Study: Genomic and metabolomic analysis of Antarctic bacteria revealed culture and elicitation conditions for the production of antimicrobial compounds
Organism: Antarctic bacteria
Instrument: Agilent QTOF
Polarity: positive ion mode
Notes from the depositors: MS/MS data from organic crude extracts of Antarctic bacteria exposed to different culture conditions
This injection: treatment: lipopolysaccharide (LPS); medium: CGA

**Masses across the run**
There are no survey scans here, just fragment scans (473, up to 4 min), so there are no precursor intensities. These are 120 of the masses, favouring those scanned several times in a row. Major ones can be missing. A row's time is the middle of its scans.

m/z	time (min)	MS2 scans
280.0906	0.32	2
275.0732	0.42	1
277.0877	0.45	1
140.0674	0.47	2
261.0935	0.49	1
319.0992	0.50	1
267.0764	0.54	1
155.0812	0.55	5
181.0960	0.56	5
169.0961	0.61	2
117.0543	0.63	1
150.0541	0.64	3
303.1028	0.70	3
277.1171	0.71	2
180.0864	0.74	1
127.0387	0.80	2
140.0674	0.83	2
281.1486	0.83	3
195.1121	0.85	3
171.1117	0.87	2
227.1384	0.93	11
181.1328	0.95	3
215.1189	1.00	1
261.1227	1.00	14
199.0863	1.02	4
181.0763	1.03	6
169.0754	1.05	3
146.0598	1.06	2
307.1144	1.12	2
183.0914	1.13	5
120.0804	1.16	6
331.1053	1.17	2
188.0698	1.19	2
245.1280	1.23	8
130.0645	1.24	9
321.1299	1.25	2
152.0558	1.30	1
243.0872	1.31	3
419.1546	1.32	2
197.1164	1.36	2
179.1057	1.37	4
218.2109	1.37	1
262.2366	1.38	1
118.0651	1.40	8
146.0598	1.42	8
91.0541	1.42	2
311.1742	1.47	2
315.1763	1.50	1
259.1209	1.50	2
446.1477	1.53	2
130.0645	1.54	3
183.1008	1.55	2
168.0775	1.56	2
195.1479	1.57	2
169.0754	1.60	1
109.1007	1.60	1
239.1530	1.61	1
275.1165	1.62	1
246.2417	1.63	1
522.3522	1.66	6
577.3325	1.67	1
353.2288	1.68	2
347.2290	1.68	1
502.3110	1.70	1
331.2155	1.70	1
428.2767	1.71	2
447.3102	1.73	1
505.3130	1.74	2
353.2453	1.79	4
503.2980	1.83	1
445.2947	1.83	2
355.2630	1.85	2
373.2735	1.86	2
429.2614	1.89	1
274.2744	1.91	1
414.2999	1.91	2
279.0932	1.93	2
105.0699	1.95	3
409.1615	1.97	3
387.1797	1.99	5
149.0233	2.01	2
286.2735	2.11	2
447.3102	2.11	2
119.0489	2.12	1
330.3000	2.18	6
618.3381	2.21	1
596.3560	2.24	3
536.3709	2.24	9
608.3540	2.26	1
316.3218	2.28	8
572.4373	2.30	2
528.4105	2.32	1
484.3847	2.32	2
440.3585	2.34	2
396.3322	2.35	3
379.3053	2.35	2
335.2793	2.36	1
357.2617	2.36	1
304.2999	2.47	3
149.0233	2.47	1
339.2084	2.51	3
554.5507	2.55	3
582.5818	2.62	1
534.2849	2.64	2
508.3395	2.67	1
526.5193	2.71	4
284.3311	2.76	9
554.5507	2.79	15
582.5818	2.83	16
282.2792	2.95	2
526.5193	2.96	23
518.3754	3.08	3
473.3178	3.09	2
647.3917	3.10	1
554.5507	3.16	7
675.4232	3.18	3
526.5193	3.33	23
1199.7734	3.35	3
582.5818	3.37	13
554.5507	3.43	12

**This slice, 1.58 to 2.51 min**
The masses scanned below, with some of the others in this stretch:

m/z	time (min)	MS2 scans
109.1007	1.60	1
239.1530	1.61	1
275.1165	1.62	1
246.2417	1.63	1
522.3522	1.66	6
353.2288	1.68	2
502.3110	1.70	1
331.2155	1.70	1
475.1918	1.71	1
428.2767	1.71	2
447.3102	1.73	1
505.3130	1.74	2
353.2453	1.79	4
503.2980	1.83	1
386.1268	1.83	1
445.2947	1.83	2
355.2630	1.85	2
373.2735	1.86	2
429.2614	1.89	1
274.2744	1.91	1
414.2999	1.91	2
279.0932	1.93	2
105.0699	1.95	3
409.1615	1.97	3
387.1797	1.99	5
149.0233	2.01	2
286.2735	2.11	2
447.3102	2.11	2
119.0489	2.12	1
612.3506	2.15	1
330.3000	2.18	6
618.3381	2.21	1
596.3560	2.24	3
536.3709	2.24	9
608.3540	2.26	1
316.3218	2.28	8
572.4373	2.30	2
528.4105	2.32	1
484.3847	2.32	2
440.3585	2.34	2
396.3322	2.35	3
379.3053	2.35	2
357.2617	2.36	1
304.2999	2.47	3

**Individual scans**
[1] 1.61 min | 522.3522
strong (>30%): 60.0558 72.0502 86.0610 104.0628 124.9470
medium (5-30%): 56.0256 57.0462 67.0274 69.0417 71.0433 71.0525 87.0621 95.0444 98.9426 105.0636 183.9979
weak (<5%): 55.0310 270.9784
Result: Composition C26H53NO7P+; not identified further. (p = 0.97). Likely class: Glycerophospholipids. This scan alone may not settle the call.
Annotated peaks:
  86.0610 C4H8NO+

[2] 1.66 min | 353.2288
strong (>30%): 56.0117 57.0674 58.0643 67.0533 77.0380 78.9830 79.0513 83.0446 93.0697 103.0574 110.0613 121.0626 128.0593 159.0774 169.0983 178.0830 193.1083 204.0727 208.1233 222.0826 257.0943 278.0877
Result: Ion formula probably C20H33O5+. This scan alone may not settle the call. Much of the strong signal is not assigned to this ion.

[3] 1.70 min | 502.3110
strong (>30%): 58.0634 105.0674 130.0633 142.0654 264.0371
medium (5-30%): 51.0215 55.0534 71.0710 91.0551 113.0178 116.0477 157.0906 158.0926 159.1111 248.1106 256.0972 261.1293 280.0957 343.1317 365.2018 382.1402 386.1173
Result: Ion formula probably C29H44NO6+. This scan alone may not settle the call. (p = 0.74).
Annotated peaks:
  256.0972 C15H14NO3+
  248.1106 C10H18NO6+
  142.0654 C10H8N+
  130.0633 C9H8N+
  116.0477 C8H6N+
  91.0551 C7H7+
  58.0634 C3H8N+
  55.0534 C4H7+
  51.0215 C4H3+

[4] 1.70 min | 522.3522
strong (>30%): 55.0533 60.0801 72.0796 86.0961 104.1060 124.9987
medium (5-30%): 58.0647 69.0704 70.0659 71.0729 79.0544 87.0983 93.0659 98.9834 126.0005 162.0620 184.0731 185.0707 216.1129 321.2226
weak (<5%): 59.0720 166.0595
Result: Tentative: LPC 18:1 (C26H53NO7P, [M]+).
Annotated peaks:
  184.0731 C5H15NO4P+
  124.9987 C2H6O4P+
  104.1060 C5H14NO+
  98.9834 H4O4P+
  86.0961 C5H12N+
  79.0544 C6H7+
  70.0659 C4H8N+
  69.0704 C5H9+
  60.0801 C3H10N+
  58.0647 C3H8N+
  55.0533 C4H7+

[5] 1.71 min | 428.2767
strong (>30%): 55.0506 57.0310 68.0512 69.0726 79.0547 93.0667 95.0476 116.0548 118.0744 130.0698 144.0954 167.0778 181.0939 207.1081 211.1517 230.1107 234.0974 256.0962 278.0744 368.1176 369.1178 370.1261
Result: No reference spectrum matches. Formula: undetermined. Fragments with one fitting formula: 79.0547 C6H7+.

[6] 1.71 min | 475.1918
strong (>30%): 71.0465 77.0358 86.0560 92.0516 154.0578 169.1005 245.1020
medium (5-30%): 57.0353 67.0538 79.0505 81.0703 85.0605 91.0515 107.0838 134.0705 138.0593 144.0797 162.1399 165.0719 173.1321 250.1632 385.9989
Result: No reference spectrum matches. Formula: undetermined. Fragments with one fitting formula: 81.0703 C6H9+.

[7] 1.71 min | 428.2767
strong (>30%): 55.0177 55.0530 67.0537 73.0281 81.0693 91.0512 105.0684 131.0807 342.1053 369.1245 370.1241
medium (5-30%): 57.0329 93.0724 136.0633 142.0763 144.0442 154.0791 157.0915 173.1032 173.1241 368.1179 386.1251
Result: Ion formula probably C26H38NO4+. This ion alone may not settle the call. Much of the strong signal is not assigned to this ion.

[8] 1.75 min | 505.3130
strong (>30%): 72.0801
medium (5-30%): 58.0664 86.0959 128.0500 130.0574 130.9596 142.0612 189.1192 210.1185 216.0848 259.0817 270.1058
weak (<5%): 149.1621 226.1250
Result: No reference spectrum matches. Formula: undetermined. Fragments with one fitting formula: 86.0959 C5H12N+, 72.0801 C4H10N+, 58.0664 C3H8N+. Possible markers: 86.0959 (leucine or isoleucine immonium).

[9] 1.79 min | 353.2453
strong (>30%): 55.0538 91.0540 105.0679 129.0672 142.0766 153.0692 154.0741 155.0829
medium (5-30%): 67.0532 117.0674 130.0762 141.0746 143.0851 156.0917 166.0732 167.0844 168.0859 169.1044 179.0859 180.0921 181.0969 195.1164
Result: Ion formula probably C24H33O2+. (p = 0.88).
Annotated peaks:
  195.1164 C15H15+
  179.0859 C14H11+
  167.0844 C13H11+
  153.0692 C12H9+
  143.0851 C11H11+
  105.0679 C8H9+
  91.0540 C7H7+
  67.0532 C5H7+
  55.0538 C4H7+
Ranked candidates for C24H32O2 [M+H]+:
  CC(C=CC1CC1(C)c1ccc2c(c1)C(C)(C)CCC2(C)C)=CC(=O)O: 22%
  CCOC(=O)C=C(C)C=CC1=C(C#CC2=C(C)CCCC2(C)C)CCC1: 5%
  COC(=O)C1CCC2CCC3C(=C2C1)C=CC1=C2CCCCC2CCC13: 4%
  none of these: 69%

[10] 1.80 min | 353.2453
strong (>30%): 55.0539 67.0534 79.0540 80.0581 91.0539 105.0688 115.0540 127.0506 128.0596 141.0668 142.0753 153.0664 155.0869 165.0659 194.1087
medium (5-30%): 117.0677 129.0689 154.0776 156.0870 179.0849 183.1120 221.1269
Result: Composition C24H33O2+; not identified further. This scan alone may not settle the call. Much of the strong signal is not assigned to this ion.

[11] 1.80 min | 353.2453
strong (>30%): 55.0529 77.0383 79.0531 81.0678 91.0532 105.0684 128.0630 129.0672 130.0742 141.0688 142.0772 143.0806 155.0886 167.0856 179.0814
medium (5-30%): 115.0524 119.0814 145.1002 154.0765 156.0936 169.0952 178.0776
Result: Ion formula probably C24H33O2+. (p = 0.88).
Annotated peaks:
  167.0856 C13H11+
  145.1002 C11H13+
  141.0688 C11H9+
  115.0524 C9H7+
  105.0684 C8H9+
  91.0532 C7H7+
  79.0531 C6H7+
  77.0383 C6H5+
  55.0529 C4H7+
Ranked candidates for C24H32O2 [M+H]+:
  CC(C=CC1CC1(C)c1ccc2c(c1)C(C)(C)CCC2(C)C)=CC(=O)O: 22%
  CCOC(=O)C=C(C)C=CC1=C(C#CC2=C(C)CCCC2(C)C)CCC1: 5%
  COC(=O)C1CCC2CCC3C(=C2C1)C=CC1=C2CCCCC2CCC13: 4%
  none of these: 69%

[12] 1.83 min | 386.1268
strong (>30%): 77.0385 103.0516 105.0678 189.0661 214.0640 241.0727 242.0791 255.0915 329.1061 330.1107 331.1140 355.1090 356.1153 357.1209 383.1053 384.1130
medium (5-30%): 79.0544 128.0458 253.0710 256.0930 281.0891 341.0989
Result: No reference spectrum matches. Formula: undetermined. Precursor loses CH2O to 356.1153. Fragments with one fitting formula: 79.0544 C6H7+, 77.0385 C6H5+.

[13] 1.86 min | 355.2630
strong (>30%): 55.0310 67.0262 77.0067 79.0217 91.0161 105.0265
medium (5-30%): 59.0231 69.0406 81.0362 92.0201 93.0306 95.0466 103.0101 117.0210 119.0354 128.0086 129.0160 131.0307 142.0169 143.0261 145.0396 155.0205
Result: Ion formula probably C24H35O2+. This ion alone may not settle the call. Much of the strong signal is not assigned to this ion.

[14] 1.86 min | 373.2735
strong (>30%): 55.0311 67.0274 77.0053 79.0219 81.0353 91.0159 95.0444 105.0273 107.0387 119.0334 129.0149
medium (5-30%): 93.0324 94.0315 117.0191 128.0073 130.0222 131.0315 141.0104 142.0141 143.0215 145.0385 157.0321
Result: Composition C24H37O3+; not identified further. This scan alone may not settle the call. Much of the strong signal is not assigned to this ion.

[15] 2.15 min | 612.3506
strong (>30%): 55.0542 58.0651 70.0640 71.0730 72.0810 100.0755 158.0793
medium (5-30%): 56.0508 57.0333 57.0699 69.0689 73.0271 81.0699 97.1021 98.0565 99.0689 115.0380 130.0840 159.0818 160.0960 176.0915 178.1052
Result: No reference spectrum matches. Tentative formulas, best first: C28H55NO11P+ 0.20; C35H50NO8+ 0.18. Fragments with one fitting formula: 97.1021 C7H13+, 81.0699 C6H9+, 73.0271 C3H5O2+, 72.0810 C4H10N+, 70.0640 C4H8N+, 69.0689 C5H9+, 58.0651 C3H8N+, 57.0699 C4H9+, 57.0333 C3H5O+, 56.0508 C3H6N+, 55.0542 C4H7+. Possible markers: 70.0640 (proline immonium).

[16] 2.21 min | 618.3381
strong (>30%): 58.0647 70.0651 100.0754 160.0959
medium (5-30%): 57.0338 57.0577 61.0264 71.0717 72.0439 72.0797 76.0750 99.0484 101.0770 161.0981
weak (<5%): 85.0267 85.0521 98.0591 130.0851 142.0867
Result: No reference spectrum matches. Formula: undetermined. Fragments with one fitting formula: 76.0750 C3H10NO+, 72.0797 C4H10N+, 72.0439 C3H6NO+, 70.0651 C4H8N+, 58.0647 C3H8N+, 57.0338 C3H5O+. Possible markers: 70.0651 (proline immonium).

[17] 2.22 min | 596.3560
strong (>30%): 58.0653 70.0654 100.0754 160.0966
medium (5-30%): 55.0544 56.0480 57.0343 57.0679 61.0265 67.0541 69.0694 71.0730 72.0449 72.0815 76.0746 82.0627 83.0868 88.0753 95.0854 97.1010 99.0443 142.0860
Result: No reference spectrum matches. Tentative formulas, best first: C35H50NO7+ 0.21. Fragments with one fitting formula: 97.1010 C7H13+, 95.0854 C7H11+, 88.0753 C4H10NO+, 83.0868 C6H11+, 76.0746 C3H10NO+, 72.0815 C4H10N+, 72.0449 C3H6NO+, 70.0654 C4H8N+, 69.0694 C5H9+, 67.0541 C5H7+, 58.0653 C3H8N+, 57.0343 C3H5O+, 56.0480 C3H6N+, 55.0544 C4H7+. Possible markers: 70.0654 (proline immonium).

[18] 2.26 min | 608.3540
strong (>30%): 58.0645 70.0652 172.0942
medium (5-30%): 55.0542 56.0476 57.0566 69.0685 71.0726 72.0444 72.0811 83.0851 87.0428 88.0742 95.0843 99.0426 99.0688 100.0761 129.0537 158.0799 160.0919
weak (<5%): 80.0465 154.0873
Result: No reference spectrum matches. Formula: undetermined. Fragments with one fitting formula: 88.0742 C4H10NO+, 87.0428 C4H7O2+, 83.0851 C6H11+, 72.0811 C4H10N+, 72.0444 C3H6NO+, 70.0652 C4H8N+, 69.0685 C5H9+, 58.0645 C3H8N+, 55.0542 C4H7+. Possible markers: 70.0652 (proline immonium).

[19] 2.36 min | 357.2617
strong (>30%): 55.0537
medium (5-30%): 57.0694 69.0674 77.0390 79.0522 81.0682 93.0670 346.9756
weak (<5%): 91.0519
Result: Ion C20H37O5+, likely [M+H]+ of C20H36O5; structure open. (p = 0.92).
Annotated peaks:
  81.0682 C6H9+
  77.0390 C6H5+
  57.0694 C4H9+
  55.0537 C4H7+

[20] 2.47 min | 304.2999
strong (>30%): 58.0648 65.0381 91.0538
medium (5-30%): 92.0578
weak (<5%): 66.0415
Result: Benzododecinium, CCCCCCCCCCCC[N+](C)(C)Cc1ccccc1 or a close isomer (C21H38N, [M]+). (p = 0.90). Likely class: Benzene and substituted derivatives.
Annotated peaks:
  91.0538 C7H7+
  65.0381 C5H5+
  58.0648 C3H8N+

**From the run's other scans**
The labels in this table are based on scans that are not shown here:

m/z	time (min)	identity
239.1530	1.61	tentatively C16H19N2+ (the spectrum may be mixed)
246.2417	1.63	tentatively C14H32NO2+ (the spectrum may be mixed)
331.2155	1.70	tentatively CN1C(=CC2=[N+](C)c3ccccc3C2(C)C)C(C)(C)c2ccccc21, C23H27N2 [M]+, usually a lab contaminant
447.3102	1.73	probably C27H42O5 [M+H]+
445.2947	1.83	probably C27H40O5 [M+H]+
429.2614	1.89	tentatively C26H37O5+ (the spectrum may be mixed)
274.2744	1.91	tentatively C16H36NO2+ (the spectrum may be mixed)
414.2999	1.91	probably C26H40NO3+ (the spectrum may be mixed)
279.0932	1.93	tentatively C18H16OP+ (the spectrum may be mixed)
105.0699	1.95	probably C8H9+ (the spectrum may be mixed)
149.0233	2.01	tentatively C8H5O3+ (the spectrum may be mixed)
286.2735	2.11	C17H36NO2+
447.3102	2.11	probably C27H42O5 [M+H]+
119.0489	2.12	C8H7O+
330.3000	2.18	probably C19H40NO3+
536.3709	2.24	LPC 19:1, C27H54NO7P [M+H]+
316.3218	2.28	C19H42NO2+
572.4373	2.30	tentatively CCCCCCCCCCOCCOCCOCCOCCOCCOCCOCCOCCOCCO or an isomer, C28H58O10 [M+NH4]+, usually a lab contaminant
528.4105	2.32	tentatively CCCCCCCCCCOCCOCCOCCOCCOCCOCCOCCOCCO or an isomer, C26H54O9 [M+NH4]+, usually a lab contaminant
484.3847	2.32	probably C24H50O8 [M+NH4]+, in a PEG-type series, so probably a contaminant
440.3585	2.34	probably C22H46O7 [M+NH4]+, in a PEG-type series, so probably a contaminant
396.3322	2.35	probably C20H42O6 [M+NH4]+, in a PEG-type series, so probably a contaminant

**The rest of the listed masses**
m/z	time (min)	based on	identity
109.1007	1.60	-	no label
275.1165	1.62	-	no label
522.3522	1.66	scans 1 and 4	tentatively LPC 18:1 or an isomer, C26H53NO7P [M]+
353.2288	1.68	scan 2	tentatively C20H33O5+ (the spectrum may be mixed)
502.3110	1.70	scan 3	tentatively C29H44NO6+
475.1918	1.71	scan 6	no label
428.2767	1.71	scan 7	tentatively C26H38NO4+ (the spectrum may be mixed)
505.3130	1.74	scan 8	no label
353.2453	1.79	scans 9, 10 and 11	tentatively C24H33O2+
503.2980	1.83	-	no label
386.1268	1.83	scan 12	no label
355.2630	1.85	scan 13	tentatively C24H35O2+ (the spectrum may be mixed)
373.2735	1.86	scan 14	probably C24H37O3+ (the spectrum may be mixed)
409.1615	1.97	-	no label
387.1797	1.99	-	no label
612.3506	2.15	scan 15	no label
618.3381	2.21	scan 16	no label
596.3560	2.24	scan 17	no label
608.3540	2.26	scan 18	no label
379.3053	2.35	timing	probably [M+H]+ of the molecule that gives 396.3322 (C20H42O6), in a PEG-type series, so probably a contaminant
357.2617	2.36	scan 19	probably C20H36O5 [M+H]+
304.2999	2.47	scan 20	Benzododecinium or an isomer, C21H38N [M]+, usually a lab contaminant

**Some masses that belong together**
- At 2.35 min, 2 masses probably come from one molecule, C20H42O6, in a PEG-type series, so probably a contaminant: 396.3322 [M+NH4]+ and 379.3053 [M+H]+.